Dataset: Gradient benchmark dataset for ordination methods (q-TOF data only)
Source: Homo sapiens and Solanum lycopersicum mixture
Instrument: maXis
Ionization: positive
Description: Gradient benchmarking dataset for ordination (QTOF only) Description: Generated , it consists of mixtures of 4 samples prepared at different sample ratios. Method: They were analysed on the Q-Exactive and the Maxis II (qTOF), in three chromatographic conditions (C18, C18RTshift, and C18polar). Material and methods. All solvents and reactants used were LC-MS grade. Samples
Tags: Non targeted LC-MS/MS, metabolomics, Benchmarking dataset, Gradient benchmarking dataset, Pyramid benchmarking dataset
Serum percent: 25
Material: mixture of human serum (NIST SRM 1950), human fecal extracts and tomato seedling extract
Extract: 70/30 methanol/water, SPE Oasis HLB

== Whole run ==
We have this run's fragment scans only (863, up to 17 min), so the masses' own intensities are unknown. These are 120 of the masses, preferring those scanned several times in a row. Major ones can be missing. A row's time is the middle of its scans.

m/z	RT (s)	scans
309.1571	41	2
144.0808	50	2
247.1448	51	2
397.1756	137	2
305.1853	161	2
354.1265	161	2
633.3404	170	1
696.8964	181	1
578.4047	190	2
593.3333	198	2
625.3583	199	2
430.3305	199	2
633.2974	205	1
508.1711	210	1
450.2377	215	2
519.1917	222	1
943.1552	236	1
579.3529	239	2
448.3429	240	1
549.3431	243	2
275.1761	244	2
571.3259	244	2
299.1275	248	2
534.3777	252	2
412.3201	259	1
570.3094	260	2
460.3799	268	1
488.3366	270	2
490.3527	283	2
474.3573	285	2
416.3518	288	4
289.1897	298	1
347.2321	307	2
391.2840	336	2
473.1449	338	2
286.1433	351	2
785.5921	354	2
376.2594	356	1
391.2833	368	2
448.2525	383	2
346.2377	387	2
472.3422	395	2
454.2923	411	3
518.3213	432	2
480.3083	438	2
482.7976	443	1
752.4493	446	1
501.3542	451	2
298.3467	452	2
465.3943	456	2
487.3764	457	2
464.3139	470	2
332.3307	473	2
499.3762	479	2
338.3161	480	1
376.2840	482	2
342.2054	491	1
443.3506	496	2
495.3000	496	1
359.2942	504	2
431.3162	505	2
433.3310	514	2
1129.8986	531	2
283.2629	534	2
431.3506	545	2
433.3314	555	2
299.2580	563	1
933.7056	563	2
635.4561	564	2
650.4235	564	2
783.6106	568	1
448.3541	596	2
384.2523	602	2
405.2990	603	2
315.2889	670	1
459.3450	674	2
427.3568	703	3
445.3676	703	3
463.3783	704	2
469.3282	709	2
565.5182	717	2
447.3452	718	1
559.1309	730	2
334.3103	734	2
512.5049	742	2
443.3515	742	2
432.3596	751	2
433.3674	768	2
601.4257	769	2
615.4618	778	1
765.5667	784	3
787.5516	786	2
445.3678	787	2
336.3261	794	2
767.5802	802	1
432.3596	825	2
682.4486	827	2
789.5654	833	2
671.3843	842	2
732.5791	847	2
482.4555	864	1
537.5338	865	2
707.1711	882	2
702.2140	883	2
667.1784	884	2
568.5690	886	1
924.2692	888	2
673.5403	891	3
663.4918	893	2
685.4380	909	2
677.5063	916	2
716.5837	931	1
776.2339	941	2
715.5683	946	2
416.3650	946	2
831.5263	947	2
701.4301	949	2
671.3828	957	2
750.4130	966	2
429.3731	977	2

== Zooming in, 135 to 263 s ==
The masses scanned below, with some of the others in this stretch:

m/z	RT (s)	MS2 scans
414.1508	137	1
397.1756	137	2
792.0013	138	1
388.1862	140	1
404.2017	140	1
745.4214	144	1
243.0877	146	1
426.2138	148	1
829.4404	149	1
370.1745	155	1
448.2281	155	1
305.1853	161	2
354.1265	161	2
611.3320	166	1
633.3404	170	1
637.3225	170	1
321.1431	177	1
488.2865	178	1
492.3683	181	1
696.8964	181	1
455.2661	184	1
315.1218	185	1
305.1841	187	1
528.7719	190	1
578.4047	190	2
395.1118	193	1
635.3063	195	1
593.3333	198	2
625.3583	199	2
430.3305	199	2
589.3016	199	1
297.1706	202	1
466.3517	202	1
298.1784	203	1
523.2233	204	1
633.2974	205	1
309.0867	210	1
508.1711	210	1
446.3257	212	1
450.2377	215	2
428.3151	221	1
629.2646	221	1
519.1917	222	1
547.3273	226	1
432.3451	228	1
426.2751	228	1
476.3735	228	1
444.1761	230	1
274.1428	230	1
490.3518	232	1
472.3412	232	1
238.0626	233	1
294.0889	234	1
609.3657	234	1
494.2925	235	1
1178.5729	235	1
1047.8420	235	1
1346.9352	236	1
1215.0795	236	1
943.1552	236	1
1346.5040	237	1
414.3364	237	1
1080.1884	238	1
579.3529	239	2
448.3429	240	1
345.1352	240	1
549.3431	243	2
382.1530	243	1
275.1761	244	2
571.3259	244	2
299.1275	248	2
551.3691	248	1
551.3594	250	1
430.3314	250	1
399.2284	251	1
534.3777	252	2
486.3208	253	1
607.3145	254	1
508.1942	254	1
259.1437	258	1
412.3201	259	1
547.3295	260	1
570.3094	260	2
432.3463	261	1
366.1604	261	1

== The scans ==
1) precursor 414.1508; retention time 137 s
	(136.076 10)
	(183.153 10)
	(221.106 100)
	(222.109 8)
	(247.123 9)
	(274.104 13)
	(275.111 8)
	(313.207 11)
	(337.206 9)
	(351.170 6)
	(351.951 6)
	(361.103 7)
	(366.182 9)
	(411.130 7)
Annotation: Best ion formula, uncertain: C21H24N3O4S+. This scan alone may not settle the call. Estimated probability 0.64.
Peak formulas, by exact mass:
- 136.076 = C8H10NO+
- 221.106 = C15H13N2+
- 247.123 = C17H15N2+
- 275.111 = C16H19O2S+
- 351.170 = C21H23N2O3+
- 366.182 = C21H24N3O3+
Ranked candidates for C21H23N3O4S [M+H]+:
- O=C(O)COCCN1CCN(C2=Nc3ccccc3S(=O)c3ccccc32)CC1 (in silico), p=11%
- other, p=89%

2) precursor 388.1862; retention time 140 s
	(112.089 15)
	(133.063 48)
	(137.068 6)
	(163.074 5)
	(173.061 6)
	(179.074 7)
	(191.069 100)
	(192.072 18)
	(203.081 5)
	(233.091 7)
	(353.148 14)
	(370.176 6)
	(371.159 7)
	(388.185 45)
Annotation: Ion C20H26N3O5+, likely [M+H]+ of C20H25N3O5; structure open. Estimated probability 0.83.
Peak formulas, by exact mass:
- 133.063 = C7H7N3+•
- 191.069 = C11H11O3+
- 203.081 = C11H11N2O2+
- 233.091 = C12H13N2O3+
- 353.148 = C20H21N2O4+
- 370.176 = C20H24N3O4+
- 371.159 = C20H23N2O5+
- 388.185 = C20H26N3O5+ (precursor)

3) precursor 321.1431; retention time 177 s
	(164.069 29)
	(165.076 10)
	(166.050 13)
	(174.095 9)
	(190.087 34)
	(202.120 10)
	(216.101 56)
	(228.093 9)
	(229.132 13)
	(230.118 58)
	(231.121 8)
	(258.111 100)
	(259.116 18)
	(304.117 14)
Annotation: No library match. Tentative formulas, best first: C16H21N2O5+, score 0.75. If right, neutral C16H20N2O5, [M+H]+. If C16H21N2O5+: assigned ions: 304.117 C16H18NO5+, 258.111 C15H16NO3+, 230.118 C14H16NO2+, 229.132 C14H17N2O+, 216.101 C13H14NO2+, 190.087 C11H12NO2+, 166.050 C8H8NO3+, 165.076 C6H13O5+. Mass differences fit NH3 to 304.117.

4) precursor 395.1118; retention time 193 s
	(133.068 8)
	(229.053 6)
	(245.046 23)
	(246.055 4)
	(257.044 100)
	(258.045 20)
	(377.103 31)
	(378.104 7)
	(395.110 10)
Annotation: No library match. Tentative formulas, best first: C17H20ClN4O5+, score 0.25. Mass differences fit H2O to 377.103.

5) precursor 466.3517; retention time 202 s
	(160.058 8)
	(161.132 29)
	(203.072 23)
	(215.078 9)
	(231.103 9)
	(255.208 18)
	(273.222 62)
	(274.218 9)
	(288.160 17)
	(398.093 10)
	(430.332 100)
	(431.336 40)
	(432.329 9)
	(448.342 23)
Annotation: Ion C27H48NO5+, likely [M+H]+ of C27H47NO5; structure open. Estimated probability 0.91. Class: Steroids and steroid derivatives.
Peak formulas, by exact mass:
- 161.132 = C12H17+
- 273.222 = C19H29O+
- 274.218 = C18H28NO+
- 430.332 = C27H44NO3+
- 448.342 = C27H46NO4+

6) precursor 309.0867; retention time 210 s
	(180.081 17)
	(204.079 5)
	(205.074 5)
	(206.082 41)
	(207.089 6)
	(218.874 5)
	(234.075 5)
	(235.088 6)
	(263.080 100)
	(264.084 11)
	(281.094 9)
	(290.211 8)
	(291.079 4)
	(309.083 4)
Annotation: Ion formula C17H13N2O4+; adduct and structure open. Estimated probability 1.00. Class: Harmala alkaloids.
Peak formulas, by exact mass:
- 180.081 = C13H10N+
- 263.080 = C16H11N2O2+

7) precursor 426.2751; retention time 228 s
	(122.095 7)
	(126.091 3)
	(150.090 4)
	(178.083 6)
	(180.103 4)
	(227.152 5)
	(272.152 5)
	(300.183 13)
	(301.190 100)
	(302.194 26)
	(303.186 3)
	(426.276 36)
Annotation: Best ion formula, uncertain: C25H36N3O3+. Estimated probability 0.69.
Peak formulas, by exact mass:
- 300.183 = C18H24N2O2+•
- 301.190 = C18H25N2O2+
- 426.276 = C25H36N3O3+ (precursor)

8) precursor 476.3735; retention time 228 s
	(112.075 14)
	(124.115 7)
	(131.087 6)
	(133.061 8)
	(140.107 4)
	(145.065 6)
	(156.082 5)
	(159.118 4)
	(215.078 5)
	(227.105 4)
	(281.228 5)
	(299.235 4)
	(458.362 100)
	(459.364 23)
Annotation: Best ion formula, uncertain: C29H50NO4+. This scan alone may not settle the call. Estimated probability 0.82.
Peak formulas, by exact mass:
- 112.075 = C6H10NO+
- 140.107 = C8H14NO+
- 145.065 = C10H9O+
- 299.235 = C21H31O+
- 458.362 = C29H48NO3+

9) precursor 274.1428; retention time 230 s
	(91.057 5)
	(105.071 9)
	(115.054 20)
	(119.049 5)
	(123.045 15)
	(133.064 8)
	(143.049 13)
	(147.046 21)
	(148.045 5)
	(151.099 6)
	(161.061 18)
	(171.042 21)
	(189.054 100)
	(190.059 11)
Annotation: Best ion formula, uncertain: C16H20NO3+. This scan alone may not settle the call. Estimated probability 0.74.
Peak formulas, by exact mass:
- 115.054 = C9H7+
- 119.049 = C8H7O+
- 133.064 = C9H9O+
- 143.049 = C10H7O+
- 189.054 = C11H9O3+

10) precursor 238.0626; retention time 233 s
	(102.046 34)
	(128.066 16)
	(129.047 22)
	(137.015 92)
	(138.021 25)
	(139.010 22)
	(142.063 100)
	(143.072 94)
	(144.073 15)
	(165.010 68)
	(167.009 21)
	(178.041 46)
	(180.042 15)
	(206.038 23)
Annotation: Best ion formula, uncertain: C12H13ClNO2+. This spectrum alone may not be enough to confirm it. Estimated probability 0.74.
Peak formulas, by exact mass:
- 102.046 = C8H6+•
- 129.047 = C7H10Cl+
- 137.015 = C8H6Cl+
- 143.072 = C10H9N+•
- 165.010 = C9H6ClO+
- 178.041 = C10H9ClN+

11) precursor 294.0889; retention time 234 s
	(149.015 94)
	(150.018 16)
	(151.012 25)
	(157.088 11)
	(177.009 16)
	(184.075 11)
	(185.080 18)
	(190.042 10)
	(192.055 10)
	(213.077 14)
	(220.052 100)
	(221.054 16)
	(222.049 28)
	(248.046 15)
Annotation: Best ion formula, uncertain: C15H17ClNO3+. Estimated probability 0.65.
Peak formulas, by exact mass:
- 149.015 = C9H6Cl+
- 157.088 = C11H11N+•
- 177.009 = C10H6ClO+
- 184.075 = C12H10NO+
- 190.042 = C11H9ClN+
- 213.077 = C13H11NO2+•
- 220.052 = C12H11ClNO+
- 248.046 = C13H11ClNO2+

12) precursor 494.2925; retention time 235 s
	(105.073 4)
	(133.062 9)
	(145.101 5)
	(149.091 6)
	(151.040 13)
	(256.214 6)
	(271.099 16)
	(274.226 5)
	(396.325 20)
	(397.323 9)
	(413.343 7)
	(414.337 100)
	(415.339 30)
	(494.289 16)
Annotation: Ion C27H44NO5S+, likely [M+H]+ of C27H43NO5S; structure open. Estimated probability 0.76.
Peak formulas, by exact mass:
- 105.073 = C5H13S+
- 145.101 = C11H13+
- 271.099 = C13H19O4S+
- 396.325 = C27H42NO+
- 414.337 = C27H44NO2+
- 494.289 = C27H44NO5S+ (precursor)

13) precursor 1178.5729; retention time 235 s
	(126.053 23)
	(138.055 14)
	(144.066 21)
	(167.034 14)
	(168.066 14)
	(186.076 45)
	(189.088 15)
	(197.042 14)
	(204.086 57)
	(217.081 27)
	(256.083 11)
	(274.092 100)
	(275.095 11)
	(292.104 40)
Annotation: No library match. Formula: undetermined. Fragments with one fitting formula: 168.066 C8H10NO3+, 138.055 C7H8NO2+.

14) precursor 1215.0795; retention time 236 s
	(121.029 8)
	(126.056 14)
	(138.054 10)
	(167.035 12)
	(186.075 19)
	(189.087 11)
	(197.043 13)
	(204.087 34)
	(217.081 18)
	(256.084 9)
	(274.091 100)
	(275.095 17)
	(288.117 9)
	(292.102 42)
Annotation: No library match. Formula: undetermined. Fragments with one fitting formula: 126.056 C6H8NO2+.

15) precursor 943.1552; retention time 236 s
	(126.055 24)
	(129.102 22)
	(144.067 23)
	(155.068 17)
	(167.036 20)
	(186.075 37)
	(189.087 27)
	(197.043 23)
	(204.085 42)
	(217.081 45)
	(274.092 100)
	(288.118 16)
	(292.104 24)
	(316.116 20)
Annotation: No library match. Formula: undetermined. Fragments with one fitting formula: 126.055 C6H8NO2+.

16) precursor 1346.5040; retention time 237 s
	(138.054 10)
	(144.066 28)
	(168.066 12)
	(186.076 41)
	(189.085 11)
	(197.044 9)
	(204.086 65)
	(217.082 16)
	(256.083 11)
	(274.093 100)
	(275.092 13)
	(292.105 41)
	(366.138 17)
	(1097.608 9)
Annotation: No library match. Formula: undetermined. Fragments with one fitting formula: 168.066 C8H10NO3+, 144.066 C6H10NO3+.

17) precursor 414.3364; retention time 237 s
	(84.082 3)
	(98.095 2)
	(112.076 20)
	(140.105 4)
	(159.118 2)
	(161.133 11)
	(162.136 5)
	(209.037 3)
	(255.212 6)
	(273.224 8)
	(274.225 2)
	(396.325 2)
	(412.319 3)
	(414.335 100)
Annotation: Best ion formula, uncertain: C27H44NO2+. Estimated probability 0.90. Class: Steroids and steroid derivatives. Possibly formed in the source.
Peak formulas, by exact mass:
- 112.076 = C6H10NO+
- 161.133 = C12H17+
- 255.212 = C19H27+
- 396.325 = C27H42NO+
- 414.335 = C27H44NO2+ (precursor)

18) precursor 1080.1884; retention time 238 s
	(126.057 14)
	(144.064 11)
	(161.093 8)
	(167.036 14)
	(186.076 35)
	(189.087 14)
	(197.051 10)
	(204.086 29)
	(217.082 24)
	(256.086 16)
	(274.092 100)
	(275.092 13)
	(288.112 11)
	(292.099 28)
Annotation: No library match. Formula: undetermined. Fragments with one fitting formula: 144.064 C6H10NO3+.

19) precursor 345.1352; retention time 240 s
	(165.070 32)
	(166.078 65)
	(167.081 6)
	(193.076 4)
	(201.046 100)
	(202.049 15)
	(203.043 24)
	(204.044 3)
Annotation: Likely De(carboxymethoxy) cetirizine acetic acid, O=C(O)CN1CCN(C(c2ccccc2)c2ccc(Cl)cc2)CC1 (C19H21ClN2O2, [M+H]+). Estimated probability 0.78. Class: Benzene and substituted derivatives.
Peak formulas, by exact mass:
- 165.070 = C13H9+
- 166.078 = C13H10+•
- 201.046 = C13H10Cl+ from *C(c1ccccc1)c1ccc(Cl)cc1
Ranked candidates for C19H21ClN2O2 [M+H]+:
- De(carboxymethoxy) cetirizine acetic acid, O=C(O)CN1CCN(C(c2ccccc2)c2ccc(Cl)cc2)CC1, p=78%
- other, p=22%

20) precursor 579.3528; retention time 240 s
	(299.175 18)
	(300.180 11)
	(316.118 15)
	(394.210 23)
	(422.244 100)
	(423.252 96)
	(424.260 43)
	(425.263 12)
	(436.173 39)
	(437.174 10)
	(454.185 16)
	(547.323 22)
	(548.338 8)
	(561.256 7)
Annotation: Best ion formula, uncertain: C33H47N4O5+. Estimated probability 0.75.
Peak formulas, by exact mass:
- 299.175 = C18H23N2O2+
- 300.180 = C15H26NO5+
- 316.118 = C17H18NO5+
- 394.210 = C23H28N3O3+
- 422.244 = C25H32N3O3+
- 423.252 = C27H35O4+
- 424.260 = C25H34N3O3+

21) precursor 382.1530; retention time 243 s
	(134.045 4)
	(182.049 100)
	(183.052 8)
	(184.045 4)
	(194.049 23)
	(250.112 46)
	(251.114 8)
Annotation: Likely CSc1nc(NCC=C(C)C)c2ncn(C3OC(CO)C(O)C3O)c2n1 (C16H23N5O4S, [M+H]+). Estimated probability 0.74. Class: Purine nucleosides.
Peak formulas, by exact mass:
- 184.045 = C5H6N5O3+
- 194.049 = C7H8N5S+
- 250.112 = C11H16N5S+ from *n1cnc2c(NCC=C(C)C)nc(SC)nc21
Ranked candidates for C16H23N5O4S [M+H]+:
- CSc1nc(NCC=C(C)C)c2ncn(C3OC(CO)C(O)C3O)c2n1, p=74%
- other, p=26%

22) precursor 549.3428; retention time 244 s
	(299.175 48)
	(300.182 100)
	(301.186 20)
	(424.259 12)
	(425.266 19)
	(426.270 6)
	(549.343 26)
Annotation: Ion C32H45N4O4+, likely [M+H]+ of C32H44N4O4; structure open. Estimated probability 0.87. Class: Tetrapyrroles and derivatives. This scan alone may not settle the call.
Peak formulas, by exact mass:
- 299.175 = C18H23N2O2+
- 300.182 = C18H24N2O2+•
- 424.259 = C25H34N3O3+
- 549.343 = C32H45N4O4+ (precursor)

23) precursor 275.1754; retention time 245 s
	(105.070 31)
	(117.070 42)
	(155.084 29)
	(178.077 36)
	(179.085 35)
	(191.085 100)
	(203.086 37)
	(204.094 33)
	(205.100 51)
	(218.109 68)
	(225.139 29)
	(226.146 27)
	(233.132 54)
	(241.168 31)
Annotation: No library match. Formula: undetermined. Fragments with one fitting formula: 117.070 C9H9+, 105.070 C8H9+.

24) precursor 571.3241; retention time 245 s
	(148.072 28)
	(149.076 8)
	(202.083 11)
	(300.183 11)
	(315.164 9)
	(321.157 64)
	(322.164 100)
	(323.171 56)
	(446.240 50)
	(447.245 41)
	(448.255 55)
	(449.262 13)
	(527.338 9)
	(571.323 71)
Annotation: Appears at about the same time as scan 22, and together they fit one molecule, C32H44N4O4, as [M+H]+ there and [M+Na]+ here. So this ion is probably C32H44N4NaO4+.
Peak formulas, by exact mass:
- 446.240 = C25H33N3NaO3+
- 447.245 = C31H31N2O+
- 448.255 = C25H35N3NaO3+
- 449.262 = C25H36N3NaO3+•
- 527.338 = C31H44N4NaO2+
- 571.323 = C32H44N4NaO4+ (precursor)

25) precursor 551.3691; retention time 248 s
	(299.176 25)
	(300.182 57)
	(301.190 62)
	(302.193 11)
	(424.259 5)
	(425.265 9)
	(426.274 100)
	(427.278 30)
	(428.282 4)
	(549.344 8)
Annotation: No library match. Tentative formulas, best first: C30H51N2O7+, score 0.26.

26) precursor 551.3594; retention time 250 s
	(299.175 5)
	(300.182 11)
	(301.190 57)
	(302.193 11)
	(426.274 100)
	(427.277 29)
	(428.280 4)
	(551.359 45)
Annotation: Best ion formula, uncertain: C32H47N4O4+. Estimated probability 0.50.
Peak formulas, by exact mass:
- 299.175 = C18H23N2O2+
- 300.182 = C18H24N2O2+•
- 301.190 = C18H25N2O2+
- 426.274 = C25H36N3O3+
- 551.359 = C32H47N4O4+ (precursor)

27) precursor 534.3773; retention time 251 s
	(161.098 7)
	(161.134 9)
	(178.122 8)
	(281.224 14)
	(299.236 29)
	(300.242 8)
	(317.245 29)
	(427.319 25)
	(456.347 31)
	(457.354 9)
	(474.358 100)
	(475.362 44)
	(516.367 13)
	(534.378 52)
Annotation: Ion C31H52NO6+, likely [M+H]+ of C31H51NO6; structure open. Estimated probability 0.73.
Peak formulas, by exact mass:
- 178.122 = C11H16NO+
- 281.224 = C21H29+
- 299.236 = C21H31O+
- 427.319 = C28H43O3+
- 456.347 = C29H46NO3+
- 474.358 = C29H48NO4+
- 516.367 = C31H50NO5+
- 534.378 = C31H52NO6+ (precursor)

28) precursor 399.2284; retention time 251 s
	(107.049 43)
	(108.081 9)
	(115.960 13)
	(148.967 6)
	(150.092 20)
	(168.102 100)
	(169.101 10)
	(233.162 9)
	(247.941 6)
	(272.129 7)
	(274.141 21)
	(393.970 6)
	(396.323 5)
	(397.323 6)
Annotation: Ion C23H31N2O4+, likely [M+H]+ of C23H30N2O4; structure open. This scan alone may not settle the call. Estimated probability 0.76.
Peak formulas, by exact mass:
- 107.049 = C7H7O+
- 108.081 = C7H10N+
- 150.092 = C9H12NO+
- 168.102 = C9H14NO2+
- 169.101 = C13H13+
- 272.129 = C16H18NO3+

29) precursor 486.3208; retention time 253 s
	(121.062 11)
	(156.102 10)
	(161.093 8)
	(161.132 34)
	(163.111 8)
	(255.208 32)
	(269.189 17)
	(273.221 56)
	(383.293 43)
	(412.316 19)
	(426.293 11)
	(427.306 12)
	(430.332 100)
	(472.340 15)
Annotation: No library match. Formula: undetermined. Fragments with one fitting formula: 161.132 C12H17+, 156.102 C8H14NO2+.

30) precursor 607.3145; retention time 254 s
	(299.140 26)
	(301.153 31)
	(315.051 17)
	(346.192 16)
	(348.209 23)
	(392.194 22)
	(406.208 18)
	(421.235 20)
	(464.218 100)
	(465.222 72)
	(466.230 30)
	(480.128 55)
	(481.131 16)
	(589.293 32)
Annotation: Ion C33H43N4O7+, likely [M+H]+ of C33H42N4O7; structure open. This scan alone may not settle the call. Estimated probability 0.85.
Peak formulas, by exact mass:
- 299.140 = C17H19N2O3+
- 301.153 = C17H21N2O3+
- 346.192 = C22H24N3O+
- 348.209 = C24H28O2+•
- 392.194 = C20H28N2O6+•
- 406.208 = C21H30N2O6+•

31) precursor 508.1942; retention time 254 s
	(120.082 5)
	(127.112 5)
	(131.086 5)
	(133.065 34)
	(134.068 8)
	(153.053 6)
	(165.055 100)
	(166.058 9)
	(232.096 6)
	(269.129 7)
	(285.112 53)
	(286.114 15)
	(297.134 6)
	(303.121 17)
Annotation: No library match. Formula: undetermined. Fragments with one fitting formula: 131.086 C10H11+, 127.112 C8H15O+.

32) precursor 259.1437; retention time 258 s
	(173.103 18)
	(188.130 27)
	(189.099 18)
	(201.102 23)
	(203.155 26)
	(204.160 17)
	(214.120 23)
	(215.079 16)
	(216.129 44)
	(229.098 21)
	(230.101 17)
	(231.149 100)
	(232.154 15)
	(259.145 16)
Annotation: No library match. Formula: undetermined. Mass differences fit CO to 231.149.

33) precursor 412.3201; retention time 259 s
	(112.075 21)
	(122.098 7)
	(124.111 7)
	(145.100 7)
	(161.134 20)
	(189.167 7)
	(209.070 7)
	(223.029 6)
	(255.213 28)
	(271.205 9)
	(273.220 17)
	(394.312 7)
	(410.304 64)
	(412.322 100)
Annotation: Best ion formula, uncertain: C27H42NO2+.

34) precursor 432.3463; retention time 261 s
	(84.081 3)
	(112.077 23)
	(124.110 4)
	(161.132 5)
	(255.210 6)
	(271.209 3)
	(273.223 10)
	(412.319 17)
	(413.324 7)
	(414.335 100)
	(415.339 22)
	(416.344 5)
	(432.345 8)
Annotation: Ion C27H46NO3+, likely [M+H]+ of C27H45NO3; structure open. This scan alone may not settle the call. Estimated probability 0.92.
Peak formulas, by exact mass:
- 161.132 = C12H17+
- 255.210 = C19H27+
- 414.335 = C27H44NO2+
- 432.345 = C27H46NO3+ (precursor)
Ranked candidates for C27H45NO3 [M+H]+:
- CC1CNC2C(C)C3C(CC4C5CCC6CC(O)CCC6(C)C5CCC43C)OC2(O)C1, p=32%
- CC1CNC2(CC1O)OC1CC3C4CCC5CC(O)CCC5(C)C4CCC3(C)C1C2C, p=5%
- Peimine, CC1CCC2N(C1)CC1C3CC4C(CC(O)C5CC(O)CCC54C)C3CCC1C2(C)O, p=3%
- other, p=60%

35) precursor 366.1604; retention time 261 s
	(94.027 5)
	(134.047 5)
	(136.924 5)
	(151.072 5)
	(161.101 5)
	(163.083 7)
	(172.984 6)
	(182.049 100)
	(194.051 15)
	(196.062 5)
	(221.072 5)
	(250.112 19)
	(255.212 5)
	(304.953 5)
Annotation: Ion C16H24N5O3S+, likely [M+H]+ of C16H23N5O3S; structure open. Estimated probability 0.84. Class: Purine nucleosides. This scan alone may not settle the call.
Peak formulas, by exact mass:
- 163.083 = C4H11N4O3+
- 182.049 = C6H8N5S+
- 194.051 = C9H10N2OS+•
- 250.112 = C11H16N5S+
Ranked candidates for C16H23N5O3S [M+H]+:
- CSc1nc(NCC=C(C)C)c2ncn(C3CC(O)C(CO)O3)c2n1 (in silico), p=15%
- other, p=85%

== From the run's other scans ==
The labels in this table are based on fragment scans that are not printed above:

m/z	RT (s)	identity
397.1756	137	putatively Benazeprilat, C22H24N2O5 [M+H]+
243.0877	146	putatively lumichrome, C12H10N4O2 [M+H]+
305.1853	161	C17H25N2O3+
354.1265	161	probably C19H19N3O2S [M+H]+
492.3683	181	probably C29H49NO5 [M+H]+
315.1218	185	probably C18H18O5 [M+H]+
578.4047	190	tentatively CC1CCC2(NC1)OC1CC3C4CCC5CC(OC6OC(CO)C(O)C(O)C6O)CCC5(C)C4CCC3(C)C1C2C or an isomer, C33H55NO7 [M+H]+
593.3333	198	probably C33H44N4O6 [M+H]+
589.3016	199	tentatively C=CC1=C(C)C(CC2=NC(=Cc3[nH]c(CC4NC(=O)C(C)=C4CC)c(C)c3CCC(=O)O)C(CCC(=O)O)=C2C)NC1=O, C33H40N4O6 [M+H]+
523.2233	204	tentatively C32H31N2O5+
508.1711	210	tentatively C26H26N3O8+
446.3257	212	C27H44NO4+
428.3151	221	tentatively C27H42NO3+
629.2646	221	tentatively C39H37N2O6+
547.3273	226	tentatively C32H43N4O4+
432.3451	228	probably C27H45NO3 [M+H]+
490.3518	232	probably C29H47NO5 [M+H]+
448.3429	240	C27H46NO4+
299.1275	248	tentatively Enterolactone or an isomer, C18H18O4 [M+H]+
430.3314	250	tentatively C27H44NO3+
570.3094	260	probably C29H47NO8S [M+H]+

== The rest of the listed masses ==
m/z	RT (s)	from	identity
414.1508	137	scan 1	tentatively C21H24N3O4S+
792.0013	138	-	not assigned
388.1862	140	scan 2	probably C20H25N3O5 [M+H]+
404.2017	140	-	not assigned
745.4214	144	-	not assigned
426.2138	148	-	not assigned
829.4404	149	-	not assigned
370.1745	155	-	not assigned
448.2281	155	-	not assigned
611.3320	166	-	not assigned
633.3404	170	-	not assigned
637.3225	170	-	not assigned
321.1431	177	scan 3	not assigned
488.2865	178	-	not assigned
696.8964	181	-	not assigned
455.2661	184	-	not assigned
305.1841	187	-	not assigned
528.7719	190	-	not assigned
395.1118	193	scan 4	not assigned
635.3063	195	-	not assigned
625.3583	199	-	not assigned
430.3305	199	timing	probably [M+H-2H2O]+ of the molecule that gives 466.3517 (C27H47NO5)
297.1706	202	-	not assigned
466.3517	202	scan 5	probably C27H47NO5 [M+H]+
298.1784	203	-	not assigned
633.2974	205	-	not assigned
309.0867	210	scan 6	C17H13N2O4+
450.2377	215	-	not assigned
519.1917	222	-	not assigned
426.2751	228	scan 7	tentatively C25H36N3O3+
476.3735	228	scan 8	tentatively C29H50NO4+
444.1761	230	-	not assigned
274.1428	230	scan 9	tentatively C16H20NO3+
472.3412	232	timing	probably [M+H-H2O]+ of the molecule that gives 490.3518 (C29H47NO5)
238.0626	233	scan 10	tentatively C12H13ClNO2+
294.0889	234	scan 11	tentatively C15H17ClNO3+
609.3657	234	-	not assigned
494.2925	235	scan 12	probably C27H43NO5S [M+H]+
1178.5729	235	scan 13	not assigned
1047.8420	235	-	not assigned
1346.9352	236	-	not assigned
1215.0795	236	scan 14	not assigned
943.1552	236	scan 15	not assigned
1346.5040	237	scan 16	not assigned
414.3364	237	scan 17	tentatively C27H44NO2+
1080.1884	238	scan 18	not assigned
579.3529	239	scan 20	tentatively C33H47N4O5+
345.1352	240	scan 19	likely De(carboxymethoxy) cetirizine acetic acid, C19H21ClN2O2 [M+H]+
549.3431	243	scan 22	probably C32H44N4O4 [M+H]+
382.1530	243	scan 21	likely CSc1nc(NCC=C(C)C)c2ncn(C3OC(CO)C(O)C3O)c2n1, C16H23N5O4S [M+H]+
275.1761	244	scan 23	not assigned
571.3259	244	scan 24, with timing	probably [M+Na]+ of the molecule that gives 549.3431 (C32H44N4O4)
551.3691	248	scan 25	not assigned
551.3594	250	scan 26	tentatively C32H47N4O4+
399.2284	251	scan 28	probably C23H30N2O4 [M+H]+
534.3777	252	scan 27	probably C31H51NO6 [M+H]+
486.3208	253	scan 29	not assigned
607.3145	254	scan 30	probably C33H42N4O7 [M+H]+
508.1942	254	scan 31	not assigned
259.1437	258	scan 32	not assigned
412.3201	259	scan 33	tentatively C27H42NO2+
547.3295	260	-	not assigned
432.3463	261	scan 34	probably C27H45NO3 [M+H]+
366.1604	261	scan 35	probably C16H23N5O3S [M+H]+

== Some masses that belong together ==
- At 202 s, 2 masses probably come from one molecule, C27H47NO5: 466.3517 [M+H]+ and 430.3305 [M+H-2H2O]+.
- At 232 s, 2 masses probably come from one molecule, C29H47NO5: 490.3518 [M+H]+ and 472.3412 [M+H-H2O]+.
- At 243 s, 2 masses probably come from one molecule, C32H44N4O4: 549.3431 [M+H]+ and 571.3259 [M+Na]+.